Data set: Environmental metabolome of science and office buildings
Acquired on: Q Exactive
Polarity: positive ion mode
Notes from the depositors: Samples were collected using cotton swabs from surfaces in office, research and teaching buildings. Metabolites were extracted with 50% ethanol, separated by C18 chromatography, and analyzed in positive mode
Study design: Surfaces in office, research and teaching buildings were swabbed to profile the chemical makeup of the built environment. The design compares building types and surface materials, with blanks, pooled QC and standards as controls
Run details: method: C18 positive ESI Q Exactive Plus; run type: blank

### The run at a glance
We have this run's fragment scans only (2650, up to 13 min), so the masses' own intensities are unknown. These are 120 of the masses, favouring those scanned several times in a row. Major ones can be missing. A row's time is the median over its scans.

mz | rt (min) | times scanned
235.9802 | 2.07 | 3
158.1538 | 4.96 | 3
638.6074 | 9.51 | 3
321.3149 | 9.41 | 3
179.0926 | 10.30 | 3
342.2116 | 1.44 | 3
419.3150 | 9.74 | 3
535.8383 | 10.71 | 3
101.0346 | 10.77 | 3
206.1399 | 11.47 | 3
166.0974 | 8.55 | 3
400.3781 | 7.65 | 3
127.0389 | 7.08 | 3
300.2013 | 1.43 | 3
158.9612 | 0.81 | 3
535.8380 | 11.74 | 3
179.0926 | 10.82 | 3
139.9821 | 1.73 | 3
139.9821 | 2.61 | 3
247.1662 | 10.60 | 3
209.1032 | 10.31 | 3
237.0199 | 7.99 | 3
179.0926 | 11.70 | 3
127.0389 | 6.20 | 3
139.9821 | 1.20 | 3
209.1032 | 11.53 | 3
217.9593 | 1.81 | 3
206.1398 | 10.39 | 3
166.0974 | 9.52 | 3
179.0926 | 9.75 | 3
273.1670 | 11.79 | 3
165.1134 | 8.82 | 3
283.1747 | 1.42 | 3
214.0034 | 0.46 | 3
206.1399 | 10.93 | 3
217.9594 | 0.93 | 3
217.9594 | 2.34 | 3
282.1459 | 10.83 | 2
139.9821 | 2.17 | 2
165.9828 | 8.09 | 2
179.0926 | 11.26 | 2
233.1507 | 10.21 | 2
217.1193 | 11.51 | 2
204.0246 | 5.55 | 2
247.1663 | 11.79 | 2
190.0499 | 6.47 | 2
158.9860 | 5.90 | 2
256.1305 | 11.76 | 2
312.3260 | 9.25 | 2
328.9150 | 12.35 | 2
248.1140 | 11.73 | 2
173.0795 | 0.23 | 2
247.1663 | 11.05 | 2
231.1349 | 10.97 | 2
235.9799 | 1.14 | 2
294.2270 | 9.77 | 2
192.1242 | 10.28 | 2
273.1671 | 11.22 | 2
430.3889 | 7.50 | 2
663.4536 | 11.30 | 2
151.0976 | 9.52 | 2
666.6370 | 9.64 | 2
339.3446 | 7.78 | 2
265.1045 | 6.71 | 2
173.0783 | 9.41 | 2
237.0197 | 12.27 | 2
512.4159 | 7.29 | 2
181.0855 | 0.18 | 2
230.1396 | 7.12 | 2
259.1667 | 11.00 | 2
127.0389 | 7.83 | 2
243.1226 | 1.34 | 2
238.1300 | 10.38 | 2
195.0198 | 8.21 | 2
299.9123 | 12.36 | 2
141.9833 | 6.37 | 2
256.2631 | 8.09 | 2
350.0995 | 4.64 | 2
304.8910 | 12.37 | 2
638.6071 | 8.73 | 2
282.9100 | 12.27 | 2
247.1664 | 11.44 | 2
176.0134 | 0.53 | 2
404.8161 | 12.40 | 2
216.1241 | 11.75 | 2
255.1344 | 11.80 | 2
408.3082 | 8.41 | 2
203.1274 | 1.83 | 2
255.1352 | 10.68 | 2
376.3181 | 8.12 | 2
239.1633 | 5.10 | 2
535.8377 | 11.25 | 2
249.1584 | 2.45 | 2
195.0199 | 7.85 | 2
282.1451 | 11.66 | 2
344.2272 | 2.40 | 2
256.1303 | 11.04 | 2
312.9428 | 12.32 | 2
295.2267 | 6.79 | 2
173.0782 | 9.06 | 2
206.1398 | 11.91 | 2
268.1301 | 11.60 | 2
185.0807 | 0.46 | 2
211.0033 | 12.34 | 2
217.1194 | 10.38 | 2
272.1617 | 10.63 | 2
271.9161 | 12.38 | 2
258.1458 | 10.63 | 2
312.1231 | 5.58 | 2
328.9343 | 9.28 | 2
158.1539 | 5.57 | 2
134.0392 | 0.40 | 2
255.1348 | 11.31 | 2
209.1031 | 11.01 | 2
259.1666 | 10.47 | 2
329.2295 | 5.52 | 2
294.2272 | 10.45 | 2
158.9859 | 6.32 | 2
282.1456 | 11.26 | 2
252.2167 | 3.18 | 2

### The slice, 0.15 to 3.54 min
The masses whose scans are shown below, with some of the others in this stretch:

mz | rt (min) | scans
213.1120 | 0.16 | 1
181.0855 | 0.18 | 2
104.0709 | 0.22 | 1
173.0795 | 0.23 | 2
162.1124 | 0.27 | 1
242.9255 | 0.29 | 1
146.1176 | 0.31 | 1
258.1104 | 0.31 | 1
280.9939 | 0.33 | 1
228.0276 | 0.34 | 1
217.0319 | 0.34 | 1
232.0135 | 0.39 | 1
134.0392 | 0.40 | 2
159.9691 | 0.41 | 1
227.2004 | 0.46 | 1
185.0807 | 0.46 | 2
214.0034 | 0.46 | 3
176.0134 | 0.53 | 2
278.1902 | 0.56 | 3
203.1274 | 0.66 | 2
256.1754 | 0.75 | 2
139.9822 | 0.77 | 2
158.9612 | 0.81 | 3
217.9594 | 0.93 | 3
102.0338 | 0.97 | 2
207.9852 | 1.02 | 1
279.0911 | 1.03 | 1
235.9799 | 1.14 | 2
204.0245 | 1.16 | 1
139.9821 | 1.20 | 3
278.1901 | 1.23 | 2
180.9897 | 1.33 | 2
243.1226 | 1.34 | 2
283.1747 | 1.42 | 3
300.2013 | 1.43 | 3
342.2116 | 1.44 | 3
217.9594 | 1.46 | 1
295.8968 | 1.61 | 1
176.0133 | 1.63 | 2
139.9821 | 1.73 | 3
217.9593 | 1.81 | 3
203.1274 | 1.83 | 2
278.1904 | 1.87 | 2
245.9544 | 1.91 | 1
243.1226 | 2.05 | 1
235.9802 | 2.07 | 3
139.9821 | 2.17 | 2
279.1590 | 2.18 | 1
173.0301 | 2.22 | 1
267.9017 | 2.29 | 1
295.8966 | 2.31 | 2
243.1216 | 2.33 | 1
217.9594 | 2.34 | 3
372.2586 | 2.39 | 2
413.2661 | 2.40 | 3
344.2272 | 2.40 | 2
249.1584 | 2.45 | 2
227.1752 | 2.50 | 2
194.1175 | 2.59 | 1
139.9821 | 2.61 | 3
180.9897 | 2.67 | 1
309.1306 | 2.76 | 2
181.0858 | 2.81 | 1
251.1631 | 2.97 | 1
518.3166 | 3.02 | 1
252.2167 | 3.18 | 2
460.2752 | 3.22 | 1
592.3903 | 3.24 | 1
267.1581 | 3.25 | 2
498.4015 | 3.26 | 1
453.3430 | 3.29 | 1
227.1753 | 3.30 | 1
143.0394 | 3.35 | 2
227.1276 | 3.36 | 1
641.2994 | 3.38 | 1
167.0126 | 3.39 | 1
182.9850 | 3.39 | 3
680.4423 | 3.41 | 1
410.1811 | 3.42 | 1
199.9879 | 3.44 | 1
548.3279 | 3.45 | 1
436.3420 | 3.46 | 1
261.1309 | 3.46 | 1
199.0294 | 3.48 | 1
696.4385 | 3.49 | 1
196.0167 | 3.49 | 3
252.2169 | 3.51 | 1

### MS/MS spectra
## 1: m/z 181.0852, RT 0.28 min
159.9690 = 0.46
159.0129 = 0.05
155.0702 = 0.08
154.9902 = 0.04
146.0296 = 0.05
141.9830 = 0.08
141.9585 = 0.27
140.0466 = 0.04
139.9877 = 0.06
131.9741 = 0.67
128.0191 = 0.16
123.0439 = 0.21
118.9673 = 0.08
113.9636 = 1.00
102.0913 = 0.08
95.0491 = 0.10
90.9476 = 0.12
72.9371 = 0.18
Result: Reads as inorganic or metal-containing ion. Estimated probability 0.80.

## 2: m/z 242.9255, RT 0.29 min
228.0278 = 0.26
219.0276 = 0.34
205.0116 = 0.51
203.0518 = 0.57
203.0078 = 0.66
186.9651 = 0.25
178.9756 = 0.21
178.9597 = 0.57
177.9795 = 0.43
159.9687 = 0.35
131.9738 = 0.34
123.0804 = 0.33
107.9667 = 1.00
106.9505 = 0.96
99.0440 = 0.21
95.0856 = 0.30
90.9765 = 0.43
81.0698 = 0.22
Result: No confident formula. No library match.

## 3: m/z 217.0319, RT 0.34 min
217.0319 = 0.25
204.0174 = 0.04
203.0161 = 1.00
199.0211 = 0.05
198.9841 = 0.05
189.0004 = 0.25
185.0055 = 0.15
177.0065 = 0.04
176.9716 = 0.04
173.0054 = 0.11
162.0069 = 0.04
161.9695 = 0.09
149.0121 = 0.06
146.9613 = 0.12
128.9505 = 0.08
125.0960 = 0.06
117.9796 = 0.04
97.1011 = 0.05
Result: Best ion formula, uncertain: C6H10NaO7+. The call may need more than this one scan. Estimated probability 0.68.
Structure candidates for C6H10O7 [M+Na]+, most likely first:
2,3,4,5-tetrahydroxy-6-oxohexanoic acid, O=CC(O)C(O)C(O)C(O)C(=O)O 0.14
not listed 0.86
Peaks:
217.0319: precursor
203.0161: C5H8NaO7+
199.0211: C6H8NaO6+
189.0004: C4H6NaO7+
185.0055: C5H6NaO6+
173.0054: C4H6NaO6+

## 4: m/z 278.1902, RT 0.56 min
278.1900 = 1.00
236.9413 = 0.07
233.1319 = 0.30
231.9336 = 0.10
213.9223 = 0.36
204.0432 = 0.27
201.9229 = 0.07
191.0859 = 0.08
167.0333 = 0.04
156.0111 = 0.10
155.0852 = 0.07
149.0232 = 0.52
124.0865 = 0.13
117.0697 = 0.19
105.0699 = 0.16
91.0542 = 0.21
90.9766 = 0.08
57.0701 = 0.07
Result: The ion is C20H24N+.

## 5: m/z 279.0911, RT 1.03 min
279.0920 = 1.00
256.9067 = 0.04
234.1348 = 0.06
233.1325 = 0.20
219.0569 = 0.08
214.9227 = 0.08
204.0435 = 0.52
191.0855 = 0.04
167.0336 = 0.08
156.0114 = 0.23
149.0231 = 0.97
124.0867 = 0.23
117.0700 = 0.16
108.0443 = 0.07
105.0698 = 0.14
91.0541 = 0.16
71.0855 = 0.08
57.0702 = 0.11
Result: Small ions: 124.0867 C6H10N3+, 117.0700 C9H9+, 108.0443 C6H6NO+, 105.0698 C8H9+, 91.0541 C7H7+, 71.0855 C5H11+, 57.0702 C4H9+. Often a marker: 91.0541 (benzyl or tropylium); isomers are possible. No confident formula. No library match.

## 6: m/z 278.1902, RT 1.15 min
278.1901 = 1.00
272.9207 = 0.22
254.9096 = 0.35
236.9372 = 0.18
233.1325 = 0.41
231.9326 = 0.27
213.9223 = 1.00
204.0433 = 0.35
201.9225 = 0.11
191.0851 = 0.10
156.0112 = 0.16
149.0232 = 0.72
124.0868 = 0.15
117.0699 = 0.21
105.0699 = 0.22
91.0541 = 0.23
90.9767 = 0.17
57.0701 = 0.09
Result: The ion is C20H24N+. Much of the strong signal is not assigned to this ion.

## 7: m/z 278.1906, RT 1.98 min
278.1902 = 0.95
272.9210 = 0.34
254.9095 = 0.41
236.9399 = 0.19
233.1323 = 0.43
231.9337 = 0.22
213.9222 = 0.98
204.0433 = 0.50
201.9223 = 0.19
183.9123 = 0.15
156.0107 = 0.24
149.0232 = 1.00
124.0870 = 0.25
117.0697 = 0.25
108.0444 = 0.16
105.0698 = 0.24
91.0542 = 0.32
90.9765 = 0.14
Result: The ion is C20H24N+. Much of the strong signal is not assigned to this ion.

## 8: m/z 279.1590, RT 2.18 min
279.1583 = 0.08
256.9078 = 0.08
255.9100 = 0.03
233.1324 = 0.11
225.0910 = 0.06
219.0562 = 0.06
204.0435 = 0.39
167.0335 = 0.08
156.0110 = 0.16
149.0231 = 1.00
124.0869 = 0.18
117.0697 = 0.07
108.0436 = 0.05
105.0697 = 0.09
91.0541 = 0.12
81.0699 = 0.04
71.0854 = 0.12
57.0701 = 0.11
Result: Ion C16H23O4+, likely [M+H]+ of C16H22O4; structure open. Estimated probability 0.81. Class: Benzene and substituted derivatives. This scan alone may not settle the call.
Structure candidates for C16H22O4 [M+H]+, most likely first:
Octyl hydrogen phthalate, CCCCCCCCOC(=O)c1ccccc1C(=O)O 0.19
MEHP, CCCCC(CC)COC(=O)c1ccccc1C(=O)O 0.07
Diisobutyl phthalate, CC(C)COC(=O)c1ccccc1C(=O)OCC(C)C 0.06
Dibutyl phthalate, CCCCOC(=O)c1ccccc1C(=O)OCCCC 0.04
not listed 0.64
Peaks:
279.1583: precursor
167.0335: C8H7O4+
149.0231: C8H5O3+
117.0697: C9H9+
105.0697: C8H9+
91.0541: C7H7+
71.0854: C5H11+
57.0701: C4H9+

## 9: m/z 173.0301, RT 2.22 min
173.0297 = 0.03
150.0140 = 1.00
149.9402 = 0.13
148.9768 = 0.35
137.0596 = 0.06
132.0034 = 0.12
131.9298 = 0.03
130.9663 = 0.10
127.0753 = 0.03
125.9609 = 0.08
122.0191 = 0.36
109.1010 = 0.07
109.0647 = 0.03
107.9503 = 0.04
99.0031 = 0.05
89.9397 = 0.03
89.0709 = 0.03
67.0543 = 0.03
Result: No confident formula. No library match.

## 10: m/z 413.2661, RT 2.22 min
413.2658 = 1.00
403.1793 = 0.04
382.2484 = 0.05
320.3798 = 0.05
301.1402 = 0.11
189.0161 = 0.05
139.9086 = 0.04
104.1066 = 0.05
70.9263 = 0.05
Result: Tentatively Dioctyl Phthalate, CCCCCCCCOC(=O)c1ccccc1C(=O)OCCCCCCCC or a related isomer (C24H38O4, [M+Na]+).

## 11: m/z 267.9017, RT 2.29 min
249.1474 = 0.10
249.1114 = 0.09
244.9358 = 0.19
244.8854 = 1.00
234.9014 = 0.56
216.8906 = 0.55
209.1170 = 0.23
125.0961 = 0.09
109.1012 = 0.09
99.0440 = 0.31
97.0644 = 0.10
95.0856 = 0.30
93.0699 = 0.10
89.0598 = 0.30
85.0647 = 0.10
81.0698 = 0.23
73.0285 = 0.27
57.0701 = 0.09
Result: Reads as inorganic or metal-containing ion. This scan alone may not settle the call. Estimated probability 0.78.

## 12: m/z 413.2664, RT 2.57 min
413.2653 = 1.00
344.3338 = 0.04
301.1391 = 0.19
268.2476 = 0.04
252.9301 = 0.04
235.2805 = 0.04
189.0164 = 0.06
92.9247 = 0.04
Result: The ion is C24H38NaO4+. This scan alone may not settle the call.

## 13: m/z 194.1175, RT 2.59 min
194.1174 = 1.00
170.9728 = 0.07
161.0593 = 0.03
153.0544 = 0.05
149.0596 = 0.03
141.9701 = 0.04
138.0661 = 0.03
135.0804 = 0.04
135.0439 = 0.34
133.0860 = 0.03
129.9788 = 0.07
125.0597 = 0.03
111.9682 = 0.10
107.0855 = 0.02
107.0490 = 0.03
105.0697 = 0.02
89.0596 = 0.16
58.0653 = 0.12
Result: Ion C11H16NO2+, likely [M+H]+ of C11H15NO2; structure open. Estimated probability 0.81.
Structure candidates for C11H15NO2 [M+H]+, most likely first:
4-[2-(methylamino)propyl]benzoic acid, CNC(C)Cc1ccc(C(=O)O)cc1 0.14
not listed 0.86
Peaks:
194.1174: precursor
149.0596: C9H9O2+
135.0804: C9H11O+
135.0439: C8H7O2+
125.0597: C7H9O2+
107.0855: C8H11+
107.0490: C7H7O+
105.0697: C8H9+
58.0653: C3H8N+

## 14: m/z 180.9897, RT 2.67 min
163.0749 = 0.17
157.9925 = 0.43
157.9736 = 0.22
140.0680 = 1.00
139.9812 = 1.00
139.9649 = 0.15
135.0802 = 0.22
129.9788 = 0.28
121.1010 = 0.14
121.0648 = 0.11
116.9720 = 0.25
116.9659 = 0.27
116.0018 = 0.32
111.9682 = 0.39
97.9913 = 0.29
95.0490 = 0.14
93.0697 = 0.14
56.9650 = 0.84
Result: No confident formula. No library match.

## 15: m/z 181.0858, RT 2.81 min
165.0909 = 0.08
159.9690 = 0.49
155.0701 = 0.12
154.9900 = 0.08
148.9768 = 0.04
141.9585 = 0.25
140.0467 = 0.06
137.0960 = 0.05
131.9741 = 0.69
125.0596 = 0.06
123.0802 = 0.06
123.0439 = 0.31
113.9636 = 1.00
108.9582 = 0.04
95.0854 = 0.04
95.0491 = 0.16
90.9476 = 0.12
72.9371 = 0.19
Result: The ion is C10H13O3+. Much of the strong signal is not assigned to this ion.

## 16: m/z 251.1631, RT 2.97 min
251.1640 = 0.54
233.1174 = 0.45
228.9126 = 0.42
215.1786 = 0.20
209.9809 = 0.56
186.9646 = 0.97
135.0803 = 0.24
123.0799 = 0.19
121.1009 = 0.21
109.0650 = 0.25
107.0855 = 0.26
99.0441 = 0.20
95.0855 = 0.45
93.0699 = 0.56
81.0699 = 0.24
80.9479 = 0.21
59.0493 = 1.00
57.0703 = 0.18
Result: Best ion formula, uncertain: C15H23O3+. This scan alone may not settle the call. Estimated probability 0.60.
Peaks:
251.1640: precursor
135.0803: C9H11O+
123.0799: C8H11O+
121.1009: C9H13+
109.0650: C7H9O+
107.0855: C8H11+
99.0441: C5H7O2+
95.0855: C7H11+
93.0699: C7H9+
81.0699: C6H9+
59.0493: C3H7O+
57.0703: C4H9+

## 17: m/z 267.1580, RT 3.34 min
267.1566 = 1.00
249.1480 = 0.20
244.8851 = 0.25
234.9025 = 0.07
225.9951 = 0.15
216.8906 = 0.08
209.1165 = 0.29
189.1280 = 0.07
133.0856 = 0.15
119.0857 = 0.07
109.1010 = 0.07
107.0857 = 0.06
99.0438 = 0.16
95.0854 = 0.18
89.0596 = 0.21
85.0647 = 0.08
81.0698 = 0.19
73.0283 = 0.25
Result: Losses from the precursor: H2O to 249.1480. Small ions: 133.0856 C6H13O3+, 119.0857 C9H11+, 109.1010 C8H13+, 107.0857 C8H11+, 99.0438 C5H7O2+, 95.0854 C7H11+, 89.0596 C4H9O2+, 85.0647 C5H9O+, 81.0698 C6H9+, 73.0283 C3H5O2+. Often a marker: 133.0856 (polyethylene glycol unit), 89.0596 (polyethylene glycol unit); isomers are possible. No confident formula. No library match.

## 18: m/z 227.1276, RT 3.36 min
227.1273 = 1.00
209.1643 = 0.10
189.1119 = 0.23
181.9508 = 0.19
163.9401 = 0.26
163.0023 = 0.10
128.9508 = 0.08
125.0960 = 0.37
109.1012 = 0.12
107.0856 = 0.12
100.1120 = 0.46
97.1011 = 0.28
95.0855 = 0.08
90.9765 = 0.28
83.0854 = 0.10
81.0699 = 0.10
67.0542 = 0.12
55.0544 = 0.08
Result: Ion C12H19O4+, likely [M+H]+ of C12H18O4; structure open. Estimated probability 0.89.
Structure candidates for C12H18O4 [M+H]+, most likely first:
C#CCOC(=O)CCCCCCCC(=O)O (in silico) 0.12
not listed 0.88
Peaks:
227.1273: precursor
189.1119: C9H17O4+
125.0960: C8H13O+
109.1012: C8H13+
107.0856: C8H11+
97.1011: C7H13+
95.0855: C7H11+
83.0854: C6H11+
81.0699: C6H9+
67.0542: C5H7+
55.0544: C4H7+

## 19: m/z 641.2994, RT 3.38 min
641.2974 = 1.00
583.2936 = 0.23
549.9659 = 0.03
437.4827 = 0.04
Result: Ion C26H50NaO16+, likely [M+Na]+ of C26H50O16; structure open. This ion alone may not settle the call. Estimated probability 0.84.
Peaks:
641.2974: precursor
583.2936: C24H48NaO14+

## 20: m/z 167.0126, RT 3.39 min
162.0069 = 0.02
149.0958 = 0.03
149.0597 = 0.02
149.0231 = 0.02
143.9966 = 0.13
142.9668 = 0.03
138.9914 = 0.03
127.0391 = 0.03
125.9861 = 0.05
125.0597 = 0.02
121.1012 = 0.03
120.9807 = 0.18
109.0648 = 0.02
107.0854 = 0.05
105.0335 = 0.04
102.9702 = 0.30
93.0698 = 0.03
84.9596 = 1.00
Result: Reads as inorganic or metal-containing ion. Estimated probability 0.80.

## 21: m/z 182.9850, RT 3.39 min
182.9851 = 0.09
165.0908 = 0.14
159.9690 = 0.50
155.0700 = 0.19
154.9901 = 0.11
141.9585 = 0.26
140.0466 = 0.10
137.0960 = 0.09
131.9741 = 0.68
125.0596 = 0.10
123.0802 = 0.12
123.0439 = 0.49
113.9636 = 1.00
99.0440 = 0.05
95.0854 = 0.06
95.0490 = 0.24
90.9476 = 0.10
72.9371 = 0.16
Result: Probably not a sample metabolite as such: iron adduct ion, FeC5H7N2O2+. Estimated probability 0.88.

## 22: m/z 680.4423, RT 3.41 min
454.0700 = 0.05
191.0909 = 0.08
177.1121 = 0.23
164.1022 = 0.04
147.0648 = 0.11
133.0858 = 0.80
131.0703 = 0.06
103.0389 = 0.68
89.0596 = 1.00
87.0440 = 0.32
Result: Ion C30H66NO15+, likely [M+NH4]+ of C30H62O15; structure open. Estimated probability 0.81.
Peaks:
191.0909: C8H15O5+
177.1121: C8H17O4+
147.0648: C6H11O4+
133.0858: C6H13O3+
131.0703: C6H11O3+
103.0389: C4H7O3+
89.0596: C4H9O2+
87.0440: C4H7O2+

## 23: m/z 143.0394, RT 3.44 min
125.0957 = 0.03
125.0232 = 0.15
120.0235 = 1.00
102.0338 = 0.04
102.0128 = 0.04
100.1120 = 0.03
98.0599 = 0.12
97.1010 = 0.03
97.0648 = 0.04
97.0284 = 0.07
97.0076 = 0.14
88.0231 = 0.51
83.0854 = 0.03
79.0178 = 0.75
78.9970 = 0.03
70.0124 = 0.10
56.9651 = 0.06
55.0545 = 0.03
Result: Small ions: 98.0599 C5H8NO+. No confident formula. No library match.

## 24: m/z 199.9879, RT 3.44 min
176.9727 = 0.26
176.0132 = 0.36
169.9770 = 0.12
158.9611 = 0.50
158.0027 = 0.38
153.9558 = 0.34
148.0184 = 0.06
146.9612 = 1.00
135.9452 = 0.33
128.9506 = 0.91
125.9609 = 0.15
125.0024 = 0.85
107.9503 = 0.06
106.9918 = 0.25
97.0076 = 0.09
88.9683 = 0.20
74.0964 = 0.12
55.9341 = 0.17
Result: Probably not a sample metabolite as such: iron adduct ion, FeC5H8N2O3+. Estimated probability 0.95.

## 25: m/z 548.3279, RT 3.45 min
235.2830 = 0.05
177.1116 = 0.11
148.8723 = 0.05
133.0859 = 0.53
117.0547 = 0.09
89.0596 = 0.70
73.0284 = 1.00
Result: Ion C23H50NO13+, likely [M+NH4]+ of C23H46O13; structure open. Estimated probability 0.87. Class: Carboxylic acids and derivatives.
Structure candidates for C23H46O13 [M+NH4]+, most likely first:
O=COCCOCCOCCOCCOCCOCCOCCOCCOCCOCCOCCO (in silico) 0.20
not listed 0.80
Peaks:
177.1116: C8H17O4+
133.0859: C6H13O3+
117.0547: C5H9O3+
89.0596: C4H9O2+
73.0284: C3H5O2+

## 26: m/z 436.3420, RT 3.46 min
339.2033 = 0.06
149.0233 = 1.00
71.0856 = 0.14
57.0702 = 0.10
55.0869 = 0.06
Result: Likely Diisononyl phthalate, CC(C)CCCCCCOC(=O)c1ccccc1C(=O)OCCCCCCC(C)C or a close isomer (C26H42O4, [M+NH4]+). Estimated probability 0.80. Class: Benzene and substituted derivatives.
Peaks:
149.0233: C8H5O3+
71.0856: C5H11+
57.0702: C4H9+

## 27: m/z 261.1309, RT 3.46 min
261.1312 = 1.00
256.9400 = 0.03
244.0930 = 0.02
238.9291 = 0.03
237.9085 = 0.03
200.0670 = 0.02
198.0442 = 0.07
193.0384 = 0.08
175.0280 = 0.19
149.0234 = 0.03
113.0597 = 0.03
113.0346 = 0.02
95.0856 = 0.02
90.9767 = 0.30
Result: Best ion formula, uncertain: C10H22NaO6+. This ion alone may not settle the call.

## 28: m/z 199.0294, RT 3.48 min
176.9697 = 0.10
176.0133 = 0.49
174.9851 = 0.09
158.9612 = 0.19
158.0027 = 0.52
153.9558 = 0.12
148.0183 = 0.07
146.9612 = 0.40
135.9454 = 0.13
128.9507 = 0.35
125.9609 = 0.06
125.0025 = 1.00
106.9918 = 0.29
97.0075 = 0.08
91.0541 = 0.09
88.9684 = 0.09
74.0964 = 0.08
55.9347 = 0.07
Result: No confident formula. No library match.

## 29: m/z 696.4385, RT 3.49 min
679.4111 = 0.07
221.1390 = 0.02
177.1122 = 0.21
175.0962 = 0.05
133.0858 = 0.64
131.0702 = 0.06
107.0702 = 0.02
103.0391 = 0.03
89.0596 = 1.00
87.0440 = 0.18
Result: [M+NH4]+ of C30H62O16, probably HO-PEG15-OH, OCCOCCOCCOCCOCCOCCOCCOCCOCCOCCOCCOCCOCCOCCOCCO. Estimated probability 0.89. Class: Organooxygen compounds.
Structure candidates for C30H62O16 [M+NH4]+, most likely first:
HO-PEG15-OH, OCCOCCOCCOCCOCCOCCOCCOCCOCCOCCOCCOCCOCCOCCOCCO 0.89
not listed 0.11
Peaks:
679.4111: C30H63O16+
177.1122: C8H17O4+ (*CCOCCOCCOCCO)
175.0962: C8H15O4+
133.0858: C6H13O3+ (*CCOCCOCCO)
131.0702: C6H11O3+
89.0596: C4H9O2+ (*CCOCCO)
87.0440: C4H7O2+

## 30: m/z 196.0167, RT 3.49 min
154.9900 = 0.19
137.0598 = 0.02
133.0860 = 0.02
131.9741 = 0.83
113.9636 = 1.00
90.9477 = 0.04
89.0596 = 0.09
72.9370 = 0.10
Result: Reads as inorganic or metal-containing ion. Estimated probability 0.80.

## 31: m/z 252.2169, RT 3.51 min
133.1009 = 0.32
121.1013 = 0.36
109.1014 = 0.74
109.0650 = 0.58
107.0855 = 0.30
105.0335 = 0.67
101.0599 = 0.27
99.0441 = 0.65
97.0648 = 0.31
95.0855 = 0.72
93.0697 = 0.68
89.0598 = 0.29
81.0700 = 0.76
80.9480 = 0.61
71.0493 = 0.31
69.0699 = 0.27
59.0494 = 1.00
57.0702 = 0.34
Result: Best ion formula, uncertain: C12H30NO4+. Estimated probability 0.59.
Peaks:
133.1009: C10H13+
121.1013: C9H13+
109.1014: C8H13+
109.0650: C7H9O+
107.0855: C8H11+
101.0599: C5H9O2+
99.0441: C5H7O2+
97.0648: C6H9O+
95.0855: C7H11+
93.0697: C7H9+
89.0598: C4H9O2+
81.0700: C6H9+
71.0493: C4H7O+
69.0699: C5H9+
59.0494: C3H7O+
57.0702: C4H9+

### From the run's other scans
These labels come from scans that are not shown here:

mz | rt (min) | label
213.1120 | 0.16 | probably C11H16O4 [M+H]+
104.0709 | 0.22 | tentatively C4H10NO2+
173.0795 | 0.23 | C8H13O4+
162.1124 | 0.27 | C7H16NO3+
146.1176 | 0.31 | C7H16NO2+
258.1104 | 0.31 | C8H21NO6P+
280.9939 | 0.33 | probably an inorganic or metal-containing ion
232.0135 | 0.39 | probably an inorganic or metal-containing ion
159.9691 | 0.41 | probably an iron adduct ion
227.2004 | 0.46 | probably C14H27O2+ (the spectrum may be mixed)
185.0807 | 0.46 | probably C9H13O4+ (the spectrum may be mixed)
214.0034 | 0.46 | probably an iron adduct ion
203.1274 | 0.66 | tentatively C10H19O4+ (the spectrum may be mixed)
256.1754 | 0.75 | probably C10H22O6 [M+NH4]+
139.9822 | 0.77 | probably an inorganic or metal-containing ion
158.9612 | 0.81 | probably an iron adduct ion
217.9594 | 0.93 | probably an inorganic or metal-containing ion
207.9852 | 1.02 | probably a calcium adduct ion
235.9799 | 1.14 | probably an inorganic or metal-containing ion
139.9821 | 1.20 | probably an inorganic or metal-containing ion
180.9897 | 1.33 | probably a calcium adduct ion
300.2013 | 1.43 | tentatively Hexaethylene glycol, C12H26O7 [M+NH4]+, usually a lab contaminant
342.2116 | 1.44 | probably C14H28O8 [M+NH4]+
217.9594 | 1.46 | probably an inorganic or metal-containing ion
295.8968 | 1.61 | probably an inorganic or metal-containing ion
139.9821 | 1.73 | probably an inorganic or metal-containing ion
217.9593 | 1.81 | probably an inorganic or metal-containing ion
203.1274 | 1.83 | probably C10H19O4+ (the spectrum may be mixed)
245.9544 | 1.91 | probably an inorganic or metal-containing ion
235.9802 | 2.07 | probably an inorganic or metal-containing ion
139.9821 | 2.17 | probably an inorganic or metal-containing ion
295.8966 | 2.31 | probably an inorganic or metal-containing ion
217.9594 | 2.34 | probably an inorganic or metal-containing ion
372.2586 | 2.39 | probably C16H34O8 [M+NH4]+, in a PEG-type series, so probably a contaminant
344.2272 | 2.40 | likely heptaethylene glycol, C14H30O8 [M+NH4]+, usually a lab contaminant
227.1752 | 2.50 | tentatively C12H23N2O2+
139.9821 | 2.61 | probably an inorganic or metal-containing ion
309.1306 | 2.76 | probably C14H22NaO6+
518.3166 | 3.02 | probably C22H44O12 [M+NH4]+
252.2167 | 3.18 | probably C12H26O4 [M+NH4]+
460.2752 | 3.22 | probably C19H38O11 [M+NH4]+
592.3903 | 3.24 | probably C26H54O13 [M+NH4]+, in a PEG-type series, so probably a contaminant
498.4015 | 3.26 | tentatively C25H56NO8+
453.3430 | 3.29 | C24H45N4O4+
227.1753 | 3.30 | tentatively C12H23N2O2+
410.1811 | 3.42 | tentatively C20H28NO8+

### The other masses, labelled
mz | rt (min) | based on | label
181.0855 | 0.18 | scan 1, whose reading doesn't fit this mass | not assigned
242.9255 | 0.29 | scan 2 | not assigned
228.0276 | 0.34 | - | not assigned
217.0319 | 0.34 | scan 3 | tentatively C6H10NaO7+
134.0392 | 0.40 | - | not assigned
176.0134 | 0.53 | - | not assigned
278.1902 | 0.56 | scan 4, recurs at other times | probably C20H24N+ (perhaps background, or a peak's tail)
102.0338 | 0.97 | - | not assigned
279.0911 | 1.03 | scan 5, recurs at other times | not assigned (perhaps background, or a peak's tail)
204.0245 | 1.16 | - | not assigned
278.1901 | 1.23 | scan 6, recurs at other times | probably C20H24N+ (the spectrum may be mixed) (perhaps background, or a peak's tail)
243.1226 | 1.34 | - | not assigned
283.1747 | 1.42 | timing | probably [M+H]+ of the molecule that gives 300.2013 (tentatively Hexaethylene glycol), usually a lab contaminant
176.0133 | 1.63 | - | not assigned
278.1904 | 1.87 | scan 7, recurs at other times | probably C20H24N+ (the spectrum may be mixed) (perhaps background, or a peak's tail)
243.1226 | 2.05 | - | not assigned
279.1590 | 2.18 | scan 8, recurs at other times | probably C16H22O4 [M+H]+ (perhaps background, or a peak's tail)
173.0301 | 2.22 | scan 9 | not assigned
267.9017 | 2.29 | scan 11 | probably an inorganic or metal-containing ion
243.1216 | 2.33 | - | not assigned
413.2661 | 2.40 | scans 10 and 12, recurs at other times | tentatively Dioctyl Phthalate or an isomer, C24H38O4 [M+Na]+, usually a lab contaminant (perhaps background, or a peak's tail)
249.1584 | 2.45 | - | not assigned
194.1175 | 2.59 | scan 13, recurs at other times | probably C11H15NO2 [M+H]+ (perhaps background, or a peak's tail)
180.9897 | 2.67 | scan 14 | not assigned
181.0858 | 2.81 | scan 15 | probably C10H13O3+ (the spectrum may be mixed)
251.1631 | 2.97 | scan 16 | tentatively C15H23O3+
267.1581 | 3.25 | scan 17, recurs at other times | not assigned (perhaps background, or a peak's tail)
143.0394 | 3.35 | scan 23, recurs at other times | not assigned (perhaps background, or a peak's tail)
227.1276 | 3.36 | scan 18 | probably C12H18O4 [M+H]+
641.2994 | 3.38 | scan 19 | probably C26H50O16 [M+Na]+
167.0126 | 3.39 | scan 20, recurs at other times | probably an inorganic or metal-containing ion (perhaps background, or a peak's tail)
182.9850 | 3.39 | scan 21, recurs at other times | probably an iron adduct ion (perhaps background, or a peak's tail)
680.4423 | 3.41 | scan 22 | probably C30H62O15 [M+NH4]+, in a PEG-type series, so probably a contaminant
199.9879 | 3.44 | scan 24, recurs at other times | probably an iron adduct ion (perhaps background, or a peak's tail)
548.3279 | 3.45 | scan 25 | probably C23H46O13 [M+NH4]+
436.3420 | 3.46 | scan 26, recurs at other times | likely Diisononyl phthalate or an isomer, C26H42O4 [M+NH4]+, usually a lab contaminant (perhaps background, or a peak's tail)
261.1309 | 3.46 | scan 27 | tentatively C10H22NaO6+
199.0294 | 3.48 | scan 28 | not assigned
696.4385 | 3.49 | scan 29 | likely HO-PEG15-OH, C30H62O16 [M+NH4]+, usually a lab contaminant
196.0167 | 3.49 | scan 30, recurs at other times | probably an inorganic or metal-containing ion (perhaps background, or a peak's tail)
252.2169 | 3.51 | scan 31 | tentatively C12H30NO4+

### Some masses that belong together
- At 1.43 min, 2 masses probably come from one molecule, tentatively Hexaethylene glycol (C12H26O7), usually a lab contaminant: 300.2013 [M+NH4]+ and 283.1747 [M+H]+.